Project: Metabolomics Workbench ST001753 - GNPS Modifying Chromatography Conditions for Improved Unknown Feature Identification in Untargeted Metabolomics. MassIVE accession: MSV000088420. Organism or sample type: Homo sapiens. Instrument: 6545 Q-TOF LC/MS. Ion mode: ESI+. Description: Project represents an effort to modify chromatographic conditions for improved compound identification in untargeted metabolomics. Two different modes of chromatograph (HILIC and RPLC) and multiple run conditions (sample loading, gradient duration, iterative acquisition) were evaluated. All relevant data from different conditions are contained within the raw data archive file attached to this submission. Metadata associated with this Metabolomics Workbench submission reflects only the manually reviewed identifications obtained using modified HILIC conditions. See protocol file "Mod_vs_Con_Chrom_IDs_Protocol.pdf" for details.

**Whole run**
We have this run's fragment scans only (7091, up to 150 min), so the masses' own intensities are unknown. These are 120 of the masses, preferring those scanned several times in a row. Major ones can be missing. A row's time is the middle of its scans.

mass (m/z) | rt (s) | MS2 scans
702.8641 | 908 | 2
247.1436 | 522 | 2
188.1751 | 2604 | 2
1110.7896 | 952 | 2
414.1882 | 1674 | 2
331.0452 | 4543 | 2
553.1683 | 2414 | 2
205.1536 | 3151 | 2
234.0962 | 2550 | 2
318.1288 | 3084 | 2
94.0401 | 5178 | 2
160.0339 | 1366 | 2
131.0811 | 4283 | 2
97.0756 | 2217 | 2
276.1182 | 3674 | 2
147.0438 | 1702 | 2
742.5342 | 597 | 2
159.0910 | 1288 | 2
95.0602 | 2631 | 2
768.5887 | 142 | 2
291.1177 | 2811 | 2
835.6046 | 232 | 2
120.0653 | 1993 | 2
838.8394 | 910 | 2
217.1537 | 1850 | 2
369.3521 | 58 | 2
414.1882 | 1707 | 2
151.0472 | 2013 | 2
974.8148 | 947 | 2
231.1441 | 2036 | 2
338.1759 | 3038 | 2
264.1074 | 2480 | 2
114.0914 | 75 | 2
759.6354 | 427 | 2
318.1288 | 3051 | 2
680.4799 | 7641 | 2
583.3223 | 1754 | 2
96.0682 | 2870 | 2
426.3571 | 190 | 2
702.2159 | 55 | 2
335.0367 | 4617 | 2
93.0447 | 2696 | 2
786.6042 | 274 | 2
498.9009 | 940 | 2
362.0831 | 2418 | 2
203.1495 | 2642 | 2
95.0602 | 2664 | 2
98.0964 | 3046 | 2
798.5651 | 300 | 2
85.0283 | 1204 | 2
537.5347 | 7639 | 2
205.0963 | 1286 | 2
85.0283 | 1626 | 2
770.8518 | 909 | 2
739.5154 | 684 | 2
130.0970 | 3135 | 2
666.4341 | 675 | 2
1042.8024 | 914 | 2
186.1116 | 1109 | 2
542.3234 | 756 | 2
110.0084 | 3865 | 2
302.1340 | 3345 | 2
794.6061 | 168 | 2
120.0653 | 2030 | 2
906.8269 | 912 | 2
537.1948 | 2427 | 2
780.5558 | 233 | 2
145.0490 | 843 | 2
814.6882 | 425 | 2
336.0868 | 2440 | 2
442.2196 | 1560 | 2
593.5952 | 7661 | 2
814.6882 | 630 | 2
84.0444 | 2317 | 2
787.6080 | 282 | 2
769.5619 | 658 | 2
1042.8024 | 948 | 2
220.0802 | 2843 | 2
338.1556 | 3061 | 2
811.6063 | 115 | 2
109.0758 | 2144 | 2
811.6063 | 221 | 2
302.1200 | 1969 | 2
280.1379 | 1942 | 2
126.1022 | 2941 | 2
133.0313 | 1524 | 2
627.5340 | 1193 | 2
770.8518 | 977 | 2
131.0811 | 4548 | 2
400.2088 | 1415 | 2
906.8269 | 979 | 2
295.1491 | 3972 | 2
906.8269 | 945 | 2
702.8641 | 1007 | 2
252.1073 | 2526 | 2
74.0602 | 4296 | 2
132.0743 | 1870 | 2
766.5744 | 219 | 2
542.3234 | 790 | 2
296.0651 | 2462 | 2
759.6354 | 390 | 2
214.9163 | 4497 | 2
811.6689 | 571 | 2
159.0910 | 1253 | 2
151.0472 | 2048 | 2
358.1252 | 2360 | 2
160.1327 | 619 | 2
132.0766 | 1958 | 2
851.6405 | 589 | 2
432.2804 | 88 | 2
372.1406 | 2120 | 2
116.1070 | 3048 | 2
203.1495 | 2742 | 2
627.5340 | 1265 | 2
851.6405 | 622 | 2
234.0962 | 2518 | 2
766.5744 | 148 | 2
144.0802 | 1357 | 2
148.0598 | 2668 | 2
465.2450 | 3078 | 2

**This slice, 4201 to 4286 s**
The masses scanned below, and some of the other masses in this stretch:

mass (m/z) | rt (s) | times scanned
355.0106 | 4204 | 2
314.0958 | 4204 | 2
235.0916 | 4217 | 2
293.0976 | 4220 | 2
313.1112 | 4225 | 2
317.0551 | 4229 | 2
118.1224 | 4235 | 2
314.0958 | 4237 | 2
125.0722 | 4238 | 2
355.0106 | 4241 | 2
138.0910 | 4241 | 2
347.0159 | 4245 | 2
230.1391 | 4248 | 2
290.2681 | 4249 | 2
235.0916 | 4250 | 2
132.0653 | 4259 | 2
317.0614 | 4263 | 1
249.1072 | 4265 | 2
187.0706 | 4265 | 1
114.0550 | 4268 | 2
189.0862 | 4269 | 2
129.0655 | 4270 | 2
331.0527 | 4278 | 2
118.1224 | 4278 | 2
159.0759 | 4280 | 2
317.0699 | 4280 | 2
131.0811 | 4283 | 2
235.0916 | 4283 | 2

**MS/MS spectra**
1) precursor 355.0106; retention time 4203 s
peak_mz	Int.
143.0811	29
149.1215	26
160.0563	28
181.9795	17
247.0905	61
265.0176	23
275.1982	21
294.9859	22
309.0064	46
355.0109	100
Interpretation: Precursor loses CH2O2 to 309.0064. No formula scored well. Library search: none.

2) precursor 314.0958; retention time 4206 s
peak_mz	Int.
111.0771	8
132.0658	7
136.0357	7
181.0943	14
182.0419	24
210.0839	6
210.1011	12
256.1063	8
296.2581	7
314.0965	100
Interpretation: Fragments with one fitting formula: 132.0658 C5H10NO3+. No formula scored well. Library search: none.

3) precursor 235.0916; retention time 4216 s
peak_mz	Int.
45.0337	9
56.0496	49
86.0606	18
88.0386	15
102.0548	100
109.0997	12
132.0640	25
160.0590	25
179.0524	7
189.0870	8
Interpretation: Tentatively Ethylenediaminetriacetic acid, O=C(O)CNCCN(CC(=O)O)CC(=O)O (C8H14N2O6, [M+H]+). (p = 0.68). Class: Carboxylic acids and derivatives.
Assigned peaks:
  m/z 45.0337 C2H5O+
  m/z 56.0496 C3H6N+
  m/z 86.0606 C4H8NO+
  m/z 88.0386 C3H6NO2+
  m/z 102.0548 C4H8NO2+
  m/z 189.0870 C7H13N2O4+
Candidates for C8H14N2O6 [M+H]+, with the chance of each:
  Ethylenediaminetriacetic acid, O=C(O)CNCCN(CC(=O)O)CC(=O)O 0.68
  none of these 0.32

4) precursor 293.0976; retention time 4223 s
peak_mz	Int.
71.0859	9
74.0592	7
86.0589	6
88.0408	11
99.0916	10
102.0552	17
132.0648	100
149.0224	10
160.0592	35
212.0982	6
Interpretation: Likely EDTA, O=C(O)CN(CCN(CC(=O)O)CC(=O)O)CC(=O)O (C10H16N2O8, [M+H]+). (p = 0.76). Class: Carboxylic acids and derivatives.
Assigned peaks:
  m/z 71.0859 C5H11+
  m/z 74.0592 C3H8NO+
  m/z 86.0589 C4H8NO+
  m/z 99.0916 C5H11N2+
  m/z 102.0552 C4H8NO2+
  m/z 132.0648 C5H10NO3+
  m/z 149.0224 C8H5O3+
  m/z 160.0592 C6H10NO4+ (piece *CCN(CC(=O)O)CC(=O)O)
Candidates for C10H16N2O8 [M+H]+, with the chance of each:
  EDTA, O=C(O)CN(CCN(CC(=O)O)CC(=O)O)CC(=O)O 0.76
  O=CC(O)N(CCN(CC(=O)O)CC(=O)O)CC(=O)O 0.07
  C=COON(CCN(CC(=O)O)CC(=O)O)OOC=C 0.03
  none of these 0.14

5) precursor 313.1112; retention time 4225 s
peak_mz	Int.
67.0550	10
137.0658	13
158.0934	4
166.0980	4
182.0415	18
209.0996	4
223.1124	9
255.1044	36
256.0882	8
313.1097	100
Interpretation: Tentative composition C10H18N4NaO6+. (p = 0.80). Class: Carboxylic acids and derivatives.
Assigned peaks:
  m/z 67.0550 C5H7+
  m/z 166.0980 C8H12N3O+
  m/z 209.0996 C7H14N4NaO2+
  m/z 255.1044 C8H16N4NaO4+
  m/z 256.0882 C8H15N3NaO5+
  m/z 313.1097 C10H18N4NaO6+ (precursor)

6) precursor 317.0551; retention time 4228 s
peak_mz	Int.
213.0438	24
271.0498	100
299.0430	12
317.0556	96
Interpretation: Precursor loses CH2O2 to 271.0498. Ranked ion formulas (unconfirmed): C10H13N4O6S+ 0.27. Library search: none.

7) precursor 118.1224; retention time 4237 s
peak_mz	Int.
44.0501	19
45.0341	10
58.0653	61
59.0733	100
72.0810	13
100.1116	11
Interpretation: Likely N,N-Diethylethanolamine, CCN(CC)CCO (C6H15NO, [M+H]+). (p = 0.80). Class: Organonitrogen compounds.
Assigned peaks:
  m/z 44.0501 C2H6N+
  m/z 45.0341 C2H5O+
  m/z 58.0653 C3H8N+
  m/z 72.0810 C4H10N+
  m/z 100.1116 C6H14N+
Candidates for C6H15NO [M+H]+, with the chance of each:
  N,N-Diethylethanolamine, CCN(CC)CCO 0.80
  none of these 0.20

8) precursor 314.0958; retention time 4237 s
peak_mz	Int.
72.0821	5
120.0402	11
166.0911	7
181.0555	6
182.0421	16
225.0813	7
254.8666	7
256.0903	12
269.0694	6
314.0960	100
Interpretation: No formula scored well. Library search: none.

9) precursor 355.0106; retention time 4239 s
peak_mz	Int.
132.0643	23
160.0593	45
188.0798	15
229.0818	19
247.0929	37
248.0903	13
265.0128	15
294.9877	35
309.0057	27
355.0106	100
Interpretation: Precursor loses CH2O2 to 309.0057. Fragments with one fitting formula: 132.0643 C5H10NO3+. No formula scored well. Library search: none.

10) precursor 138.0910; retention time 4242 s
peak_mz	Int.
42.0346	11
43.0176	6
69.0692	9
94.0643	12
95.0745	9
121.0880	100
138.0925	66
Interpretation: C8H12NO+; most likely C8H11NO as [M+H]+. No structure assigned. (p = 0.71).
Assigned peaks:
  m/z 42.0346 C2H4N+
  m/z 43.0176 C2H3O+
  m/z 69.0692 C5H9+
  m/z 94.0643 C6H8N+
  m/z 121.0880 C8H11N+•
  m/z 138.0925 C8H12NO+ (precursor)
Candidates, with the chance of each:
  2,4,6-Trimethylpyridine 1-oxide, Cc1cc(C)[n+]([O-])c(C)c1 as [M+H]+ 0.25
  1-hydroxy-2,4,5-trimethylpyridin-1-ium, Cc1cc(C)[n+](O)cc1C as [M]+ 0.13
  1-hydroxy-2,3,6-trimethylpyridin-1-ium, Cc1ccc(C)[n+](O)c1C as [M]+ 0.09
  1-hydroxy-2,3,4-trimethylpyridin-1-ium, Cc1cc[n+](O)c(C)c1C as [M]+ 0.07
  2,3,5-trimethyl-1-oxidopyridin-1-ium, Cc1cc(C)c(C)[n+]([O-])c1 as [M+H]+ 0.04
  none of these 0.42

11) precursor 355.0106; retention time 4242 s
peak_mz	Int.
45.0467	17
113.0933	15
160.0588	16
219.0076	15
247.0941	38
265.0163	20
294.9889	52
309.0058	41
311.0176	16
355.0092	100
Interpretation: Precursor loses CH2O2 to 309.0058, C2H4O2 to 294.9889. No formula scored well. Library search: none.

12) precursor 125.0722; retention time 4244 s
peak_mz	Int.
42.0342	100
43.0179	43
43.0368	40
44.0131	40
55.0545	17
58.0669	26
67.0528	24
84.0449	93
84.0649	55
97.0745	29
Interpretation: Fragments with one fitting formula: 84.0449 C4H6NO+, 55.0545 C4H7+, 43.0179 C2H3O+, 42.0342 C2H4N+. Possible markers: 84.0449 (glutamate or glutamine fragment). No formula scored well. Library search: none.

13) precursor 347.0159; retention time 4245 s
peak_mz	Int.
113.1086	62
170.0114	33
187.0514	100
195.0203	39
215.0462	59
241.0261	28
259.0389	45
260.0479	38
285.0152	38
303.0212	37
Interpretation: No formula scored well. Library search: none.

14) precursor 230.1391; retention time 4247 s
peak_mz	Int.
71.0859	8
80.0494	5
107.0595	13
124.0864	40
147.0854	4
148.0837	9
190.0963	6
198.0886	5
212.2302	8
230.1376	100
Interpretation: Fragments with one fitting formula: 80.0494 C5H6N+, 71.0859 C5H11+. No formula scored well. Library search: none.

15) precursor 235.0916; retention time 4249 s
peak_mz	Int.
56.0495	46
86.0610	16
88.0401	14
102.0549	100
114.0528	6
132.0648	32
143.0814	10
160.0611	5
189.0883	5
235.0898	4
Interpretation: Tentatively Ethylenediaminetriacetic acid, O=C(O)CNCCN(CC(=O)O)CC(=O)O or a related isomer (C8H14N2O6, [M+H]+). (p = 0.52). Class: Carboxylic acids and derivatives.
Assigned peaks:
  m/z 56.0495 C3H6N+
  m/z 86.0610 C4H8NO+
  m/z 88.0401 C3H6NO2+
  m/z 102.0549 C4H8NO2+
  m/z 132.0648 C5H10NO3+
  m/z 143.0814 C6H11N2O2+
  m/z 160.0611 C6H10NO4+
  m/z 189.0883 C7H13N2O4+
  m/z 235.0898 C8H15N2O6+ (precursor)
Candidates for C8H14N2O6 [M+H]+, with the chance of each:
  Ethylenediaminetriacetic acid, O=C(O)CNCCN(CC(=O)O)CC(=O)O 0.40
  none of these 0.60

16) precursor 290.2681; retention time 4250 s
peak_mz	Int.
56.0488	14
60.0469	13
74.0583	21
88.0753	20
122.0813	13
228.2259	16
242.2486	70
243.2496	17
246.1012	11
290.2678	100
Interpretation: Tentative composition C16H36NO3+. A better scan would help confirm this.

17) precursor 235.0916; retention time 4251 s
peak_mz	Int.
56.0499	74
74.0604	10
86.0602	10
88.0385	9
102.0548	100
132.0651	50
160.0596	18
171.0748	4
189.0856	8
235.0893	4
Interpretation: Likely Ethylenediaminetriacetic acid, O=C(O)CNCCN(CC(=O)O)CC(=O)O (C8H14N2O6, [M+H]+). (p = 0.70). Class: Carboxylic acids and derivatives.
Assigned peaks:
  m/z 56.0499 C3H6N+
  m/z 74.0604 C3H8NO+
  m/z 86.0602 C4H8NO+
  m/z 88.0385 C3H6NO2+
  m/z 102.0548 C4H8NO2+ (piece *CCNCC(=O)O)
  m/z 132.0651 C5H10NO3+
  m/z 160.0596 C6H10NO4+ (piece *CCN(CC(=O)O)CC(=O)O)
  m/z 189.0856 C7H13N2O4+
Candidates for C8H14N2O6 [M+H]+, with the chance of each:
  Ethylenediaminetriacetic acid, O=C(O)CNCCN(CC(=O)O)CC(=O)O 0.70
  none of these 0.30

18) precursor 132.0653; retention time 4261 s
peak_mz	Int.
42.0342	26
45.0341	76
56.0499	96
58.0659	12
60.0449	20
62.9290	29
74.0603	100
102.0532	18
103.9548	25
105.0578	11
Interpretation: C5H10NO3+; most likely C5H9NO3 as [M+H]+. No structure assigned. (p = 0.89).
Assigned peaks:
  m/z 42.0342 C2H4N+
  m/z 45.0341 C2H5O+
  m/z 56.0499 C3H6N+
  m/z 58.0659 C3H8N+
  m/z 60.0449 C2H6NO+
  m/z 74.0603 C3H8NO+

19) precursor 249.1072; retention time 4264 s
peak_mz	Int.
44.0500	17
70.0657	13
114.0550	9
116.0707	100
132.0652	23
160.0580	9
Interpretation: Level 3: related to the [M+H]+ ion of EDTA, O=C(O)CN(CCN(CC(=O)O)CC(=O)O)CC(=O)O, with -CO2 (-43.9898 Da). Formula C9H16N2O6, [M+H]+. The scaffold is a hypothesis.
Assigned peaks:
  m/z 44.0500 C2H6N+
  m/z 70.0657 C4H8N+
  m/z 114.0550 C5H8NO2+
  m/z 116.0707 C5H10NO2+
  m/z 132.0652 C5H10NO3+

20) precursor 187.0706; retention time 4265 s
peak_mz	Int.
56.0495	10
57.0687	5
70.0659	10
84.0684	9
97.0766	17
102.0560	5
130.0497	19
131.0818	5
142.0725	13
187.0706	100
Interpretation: The ion is C7H11N2O4+. (p = 0.99). Class: Carboxylic acids and derivatives.
Assigned peaks:
  m/z 56.0495 C3H6N+
  m/z 57.0687 C4H9+
  m/z 70.0659 C4H8N+
  m/z 97.0766 C5H9N2+
  m/z 102.0560 C4H8NO2+
  m/z 130.0497 C5H8NO3+
  m/z 131.0818 C5H11N2O2+
  m/z 187.0706 C7H11N2O4+ (precursor)

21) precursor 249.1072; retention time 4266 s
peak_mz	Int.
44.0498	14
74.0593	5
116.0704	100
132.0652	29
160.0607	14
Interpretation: Tentatively 2-[2-[bis(carboxymethyl)amino]ethyl-methylamino]acetic acid, CN(CCN(CC(=O)O)CC(=O)O)CC(=O)O or a related isomer (C9H16N2O6, [M+H]+). (p = 0.51). Class: Carboxylic acids and derivatives.
Assigned peaks:
  m/z 44.0498 C2H6N+
  m/z 74.0593 C3H8NO+
  m/z 116.0704 C5H10NO2+
  m/z 132.0652 C5H10NO3+
  m/z 160.0607 C6H10NO4+
Candidates for C9H16N2O6 [M+H]+, with the chance of each:
  2-[2-[bis(carboxymethyl)amino]ethyl-methylamino]acetic acid, CN(CCN(CC(=O)O)CC(=O)O)CC(=O)O 0.30
  CC(NCCN(CC(=O)O)CC(=O)O)C(=O)O (in silico) 0.06
  none of these 0.64

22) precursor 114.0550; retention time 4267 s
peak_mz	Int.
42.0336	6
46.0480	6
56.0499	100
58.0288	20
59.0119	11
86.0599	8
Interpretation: C5H8NO2+; most likely C5H7NO2 as [M+H]+. No structure assigned. (p = 0.86).
Assigned peaks:
  m/z 42.0336 C2H4N+
  m/z 56.0499 C3H6N+
  m/z 58.0288 C2H4NO+
  m/z 59.0119 C2H3O2+
  m/z 86.0599 C4H8NO+
Candidates for C5H7NO2 [M+H]+, with the chance of each:
  N-Methylsuccinimide, CN1C(=O)CCC1=O 0.18
  2-ethylidene-1,3-oxazolidin-4-one, CC=C1NC(=O)CO1 0.03
  none of these 0.79

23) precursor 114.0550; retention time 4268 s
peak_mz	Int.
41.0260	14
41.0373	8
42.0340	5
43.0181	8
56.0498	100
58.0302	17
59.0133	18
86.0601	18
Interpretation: C5H8NO2+; most likely C5H7NO2 as [M+H]+. No structure assigned. (p = 0.86).
Assigned peaks:
  m/z 41.0373 C3H5+
  m/z 42.0340 C2H4N+
  m/z 43.0181 C2H3O+
  m/z 56.0498 C3H6N+
  m/z 59.0133 C2H3O2+
  m/z 86.0601 C4H8NO+
Candidates for C5H7NO2 [M+H]+, with the chance of each:
  N-Methylsuccinimide, CN1C(=O)CCC1=O 0.18
  2-ethylidene-1,3-oxazolidin-4-one, CC=C1NC(=O)CO1 0.03
  none of these 0.79

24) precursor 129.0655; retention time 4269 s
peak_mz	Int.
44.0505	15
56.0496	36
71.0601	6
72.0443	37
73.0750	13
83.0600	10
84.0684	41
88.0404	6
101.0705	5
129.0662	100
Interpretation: C5H9N2O2+; most likely C5H8N2O2 as [M+H]+. No structure assigned. (p = 0.95). Class: Carboxylic acids and derivatives.
Assigned peaks:
  m/z 44.0505 C2H6N+
  m/z 56.0496 C3H6N+
  m/z 71.0601 C3H7N2+
  m/z 72.0443 C3H6NO+
  m/z 73.0750 C3H9N2+
  m/z 83.0600 C4H7N2+
  m/z 88.0404 C3H6NO2+
  m/z 101.0705 C4H9N2O+
  m/z 129.0662 C5H9N2O2+ (precursor)
Candidates for C5H8N2O2 [M+H]+, with the chance of each:
  2-(4,5-dihydroimidazol-1-yl)acetic acid, O=C(O)CN1C=NCC1 (in silico) 0.13
  1,2,3,6-tetrahydropyrazine-5-carboxylic acid, O=C(O)C1=NCCNC1 0.05
  3-methyl-4,5-dihydroimidazole-4-carboxylic acid, CN1C=NCC1C(=O)O 0.04
  1-methyl-4,5-dihydroimidazole-4-carboxylic acid, CN1C=NC(C(=O)O)C1 0.04
  none of these 0.74

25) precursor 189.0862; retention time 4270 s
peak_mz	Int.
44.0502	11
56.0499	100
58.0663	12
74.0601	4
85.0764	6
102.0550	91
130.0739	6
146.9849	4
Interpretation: C7H13N2O4+; most likely C7H12N2O4 as [M+H]+. No structure assigned. (p = 0.82). Class: Carboxylic acids and derivatives.
Assigned peaks:
  m/z 44.0502 C2H6N+
  m/z 56.0499 C3H6N+
  m/z 58.0663 C3H8N+
  m/z 74.0601 C3H8NO+
  m/z 85.0764 C4H9N2+
  m/z 102.0550 C4H8NO2+
Candidates for C7H12N2O4 [M+H]+, with the chance of each:
  2-[3-(carboxymethyl)imidazolidin-1-yl]acetic acid, O=C(O)CN1CCN(CC(=O)O)C1 0.14
  none of these 0.86

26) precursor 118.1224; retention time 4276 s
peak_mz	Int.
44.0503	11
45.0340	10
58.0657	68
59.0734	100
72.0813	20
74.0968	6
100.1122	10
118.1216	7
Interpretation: The ion is C6H16NO+. (p = 1.00). Class: Organonitrogen compounds.
Assigned peaks:
  m/z 44.0503 C2H6N+
  m/z 45.0340 C2H5O+
  m/z 58.0657 C3H8N+
  m/z 72.0813 C4H10N+
  m/z 74.0968 C4H12N+
  m/z 100.1122 C6H14N+
  m/z 118.1216 C6H16NO+ (precursor)

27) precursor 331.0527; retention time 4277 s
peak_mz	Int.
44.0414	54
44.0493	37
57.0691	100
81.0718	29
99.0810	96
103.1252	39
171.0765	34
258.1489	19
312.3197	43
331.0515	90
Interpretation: Fragments with one fitting formula: 99.0810 C6H11O+, 57.0691 C4H9+, 44.0493 C2H6N+. No formula scored well. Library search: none.

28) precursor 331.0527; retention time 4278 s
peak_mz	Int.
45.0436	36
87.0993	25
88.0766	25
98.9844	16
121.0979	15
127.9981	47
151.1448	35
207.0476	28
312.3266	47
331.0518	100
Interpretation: Fragments with one fitting formula: 88.0766 C4H10NO+. No formula scored well. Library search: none.

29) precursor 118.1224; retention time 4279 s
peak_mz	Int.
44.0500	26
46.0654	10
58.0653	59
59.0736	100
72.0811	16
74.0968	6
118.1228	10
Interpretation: Likely N,N-Diethylethanolamine, CCN(CC)CCO (C6H15NO, [M+H]+). (p = 0.80). Class: Organonitrogen compounds.
Assigned peaks:
  m/z 44.0500 C2H6N+
  m/z 46.0654 C2H8N+
  m/z 58.0653 C3H8N+
  m/z 72.0811 C4H10N+
  m/z 74.0968 C4H12N+
  m/z 118.1228 C6H16NO+ (precursor)
Candidates for C6H15NO [M+H]+, with the chance of each:
  N,N-Diethylethanolamine, CCN(CC)CCO 0.80
  none of these 0.20

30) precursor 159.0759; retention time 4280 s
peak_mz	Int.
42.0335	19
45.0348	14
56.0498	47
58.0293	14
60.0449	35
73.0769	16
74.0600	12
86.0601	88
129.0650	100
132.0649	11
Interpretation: C6H11N2O3+; most likely C6H10N2O3 as [M+H]+. No structure assigned. (p = 0.85).
Assigned peaks:
  m/z 42.0335 C2H4N+
  m/z 56.0498 C3H6N+
  m/z 58.0293 C2H4NO+
  m/z 60.0449 C2H6NO+
  m/z 73.0769 C3H9N2+
  m/z 74.0600 C3H8NO+
  m/z 86.0601 C4H8NO+
  m/z 129.0650 C5H9N2O2+
  m/z 132.0649 C5H10NO3+

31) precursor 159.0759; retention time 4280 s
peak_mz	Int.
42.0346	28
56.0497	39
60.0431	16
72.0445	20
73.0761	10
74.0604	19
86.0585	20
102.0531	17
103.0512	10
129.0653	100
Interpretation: C6H11N2O3+; most likely C6H10N2O3 as [M+H]+. No structure assigned. (p = 0.86).
Assigned peaks:
  m/z 42.0346 C2H4N+
  m/z 56.0497 C3H6N+
  m/z 60.0431 C2H6NO+
  m/z 72.0445 C3H6NO+
  m/z 73.0761 C3H9N2+
  m/z 74.0604 C3H8NO+
  m/z 103.0512 C3H7N2O2+
  m/z 129.0653 C5H9N2O2+

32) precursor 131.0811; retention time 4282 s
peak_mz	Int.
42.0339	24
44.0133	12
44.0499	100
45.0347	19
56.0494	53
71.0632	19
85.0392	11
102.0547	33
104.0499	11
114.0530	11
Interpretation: C5H11N2O2+; most likely C5H10N2O2 as [M+H]+. No structure assigned. (p = 0.94). Class: Carboxylic acids and derivatives.
Assigned peaks:
  m/z 42.0339 C2H4N+
  m/z 44.0133 CH2NO+
  m/z 44.0499 C2H6N+
  m/z 45.0347 C2H5O+
  m/z 56.0494 C3H6N+
  m/z 85.0392 C3H5N2O+
  m/z 102.0547 C4H8NO2+
Candidates for C5H10N2O2 [M+H]+, with the chance of each:
  2-imidazolidin-1-ylacetic acid, O=C(O)CN1CCNC1 0.27
  none of these 0.73

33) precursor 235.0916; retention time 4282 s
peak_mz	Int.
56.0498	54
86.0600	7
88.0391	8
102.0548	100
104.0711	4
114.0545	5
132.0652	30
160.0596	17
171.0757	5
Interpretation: Likely Ethylenediaminetriacetic acid, O=C(O)CNCCN(CC(=O)O)CC(=O)O (C8H14N2O6, [M+H]+). (p = 0.70). Class: Carboxylic acids and derivatives.
Assigned peaks:
  m/z 56.0498 C3H6N+
  m/z 86.0600 C4H8NO+
  m/z 88.0391 C3H6NO2+
  m/z 102.0548 C4H8NO2+ (piece *CCNCC(=O)O)
  m/z 104.0711 C4H10NO2+ (piece *CCNCC(=O)O)
  m/z 114.0545 C5H8NO2+
  m/z 132.0652 C5H10NO3+
  m/z 160.0596 C6H10NO4+ (piece *CCN(CC(=O)O)CC(=O)O)
  m/z 171.0757 C7H11N2O3+
Candidates for C8H14N2O6 [M+H]+, with the chance of each:
  Ethylenediaminetriacetic acid, O=C(O)CNCCN(CC(=O)O)CC(=O)O 0.70
  none of these 0.30

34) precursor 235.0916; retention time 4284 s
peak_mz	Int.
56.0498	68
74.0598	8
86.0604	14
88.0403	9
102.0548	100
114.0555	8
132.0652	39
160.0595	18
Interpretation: Likely Ethylenediaminetriacetic acid, O=C(O)CNCCN(CC(=O)O)CC(=O)O (C8H14N2O6, [M+H]+). (p = 0.70). Class: Carboxylic acids and derivatives.
Assigned peaks:
  m/z 56.0498 C3H6N+
  m/z 74.0598 C3H8NO+
  m/z 86.0604 C4H8NO+
  m/z 88.0403 C3H6NO2+
  m/z 102.0548 C4H8NO2+ (piece *CCNCC(=O)O)
  m/z 114.0555 C5H8NO2+
  m/z 132.0652 C5H10NO3+
  m/z 160.0595 C6H10NO4+ (piece *CCN(CC(=O)O)CC(=O)O)
Candidates for C8H14N2O6 [M+H]+, with the chance of each:
  Ethylenediaminetriacetic acid, O=C(O)CNCCN(CC(=O)O)CC(=O)O 0.70
  none of these 0.30

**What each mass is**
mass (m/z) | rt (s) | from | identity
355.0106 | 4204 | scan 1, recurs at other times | no label (perhaps background, or a peak's tail)
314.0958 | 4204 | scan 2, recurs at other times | no label (perhaps background, or a peak's tail)
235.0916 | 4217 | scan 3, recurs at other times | tentatively Ethylenediaminetriacetic acid, C8H14N2O6 [M+H]+ (perhaps background, or a peak's tail)
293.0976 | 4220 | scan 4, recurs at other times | likely EDTA, C10H16N2O8 [M+H]+, usually a lab contaminant (perhaps background, or a peak's tail)
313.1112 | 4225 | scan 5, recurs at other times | tentatively C10H18N4NaO6+ (perhaps background, or a peak's tail)
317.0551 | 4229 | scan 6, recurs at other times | no label (perhaps background, or a peak's tail)
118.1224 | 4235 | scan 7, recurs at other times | likely N,N-Diethylethanolamine, C6H15NO [M+H]+, usually a lab contaminant (perhaps background, or a peak's tail)
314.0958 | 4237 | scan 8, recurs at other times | no label (perhaps background, or a peak's tail)
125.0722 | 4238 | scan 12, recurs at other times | no label (perhaps background, or a peak's tail)
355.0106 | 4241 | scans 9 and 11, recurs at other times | no label (perhaps background, or a peak's tail)
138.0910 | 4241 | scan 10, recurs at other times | probably C8H11NO [M+H]+ (perhaps background, or a peak's tail)
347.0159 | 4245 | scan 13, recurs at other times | no label (perhaps background, or a peak's tail)
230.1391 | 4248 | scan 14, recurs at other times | no label (perhaps background, or a peak's tail)
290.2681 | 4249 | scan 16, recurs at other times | tentatively C16H36NO3+ (perhaps background, or a peak's tail)
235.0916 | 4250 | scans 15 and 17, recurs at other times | likely Ethylenediaminetriacetic acid, C8H14N2O6 [M+H]+ (perhaps background, or a peak's tail)
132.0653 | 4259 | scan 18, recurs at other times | probably C5H9NO3 [M+H]+ (perhaps background, or a peak's tail)
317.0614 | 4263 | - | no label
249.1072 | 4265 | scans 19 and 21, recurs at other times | tentatively 2-[2-[bis(carboxymethyl)amino]ethyl-methylamino]acetic acid or an isomer, C9H16N2O6 [M+H]+, usually a lab contaminant (perhaps background, or a peak's tail)
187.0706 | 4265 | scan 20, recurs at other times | C7H11N2O4+ (perhaps background, or a peak's tail)
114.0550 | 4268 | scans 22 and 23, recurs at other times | probably C5H7NO2 [M+H]+ (perhaps background, or a peak's tail)
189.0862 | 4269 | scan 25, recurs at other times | probably C7H12N2O4 [M+H]+ (perhaps background, or a peak's tail)
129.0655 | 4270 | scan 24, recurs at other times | probably C5H8N2O2 [M+H]+ (perhaps background, or a peak's tail)
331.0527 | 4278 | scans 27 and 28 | no label
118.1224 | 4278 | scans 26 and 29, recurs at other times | likely N,N-Diethylethanolamine, C6H15NO [M+H]+, usually a lab contaminant (perhaps background, or a peak's tail)
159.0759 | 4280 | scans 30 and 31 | probably C6H10N2O3 [M+H]+
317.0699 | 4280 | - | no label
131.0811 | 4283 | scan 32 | probably C5H10N2O2 [M+H]+
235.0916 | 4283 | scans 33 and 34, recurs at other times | likely Ethylenediaminetriacetic acid, C8H14N2O6 [M+H]+ (perhaps background, or a peak's tail)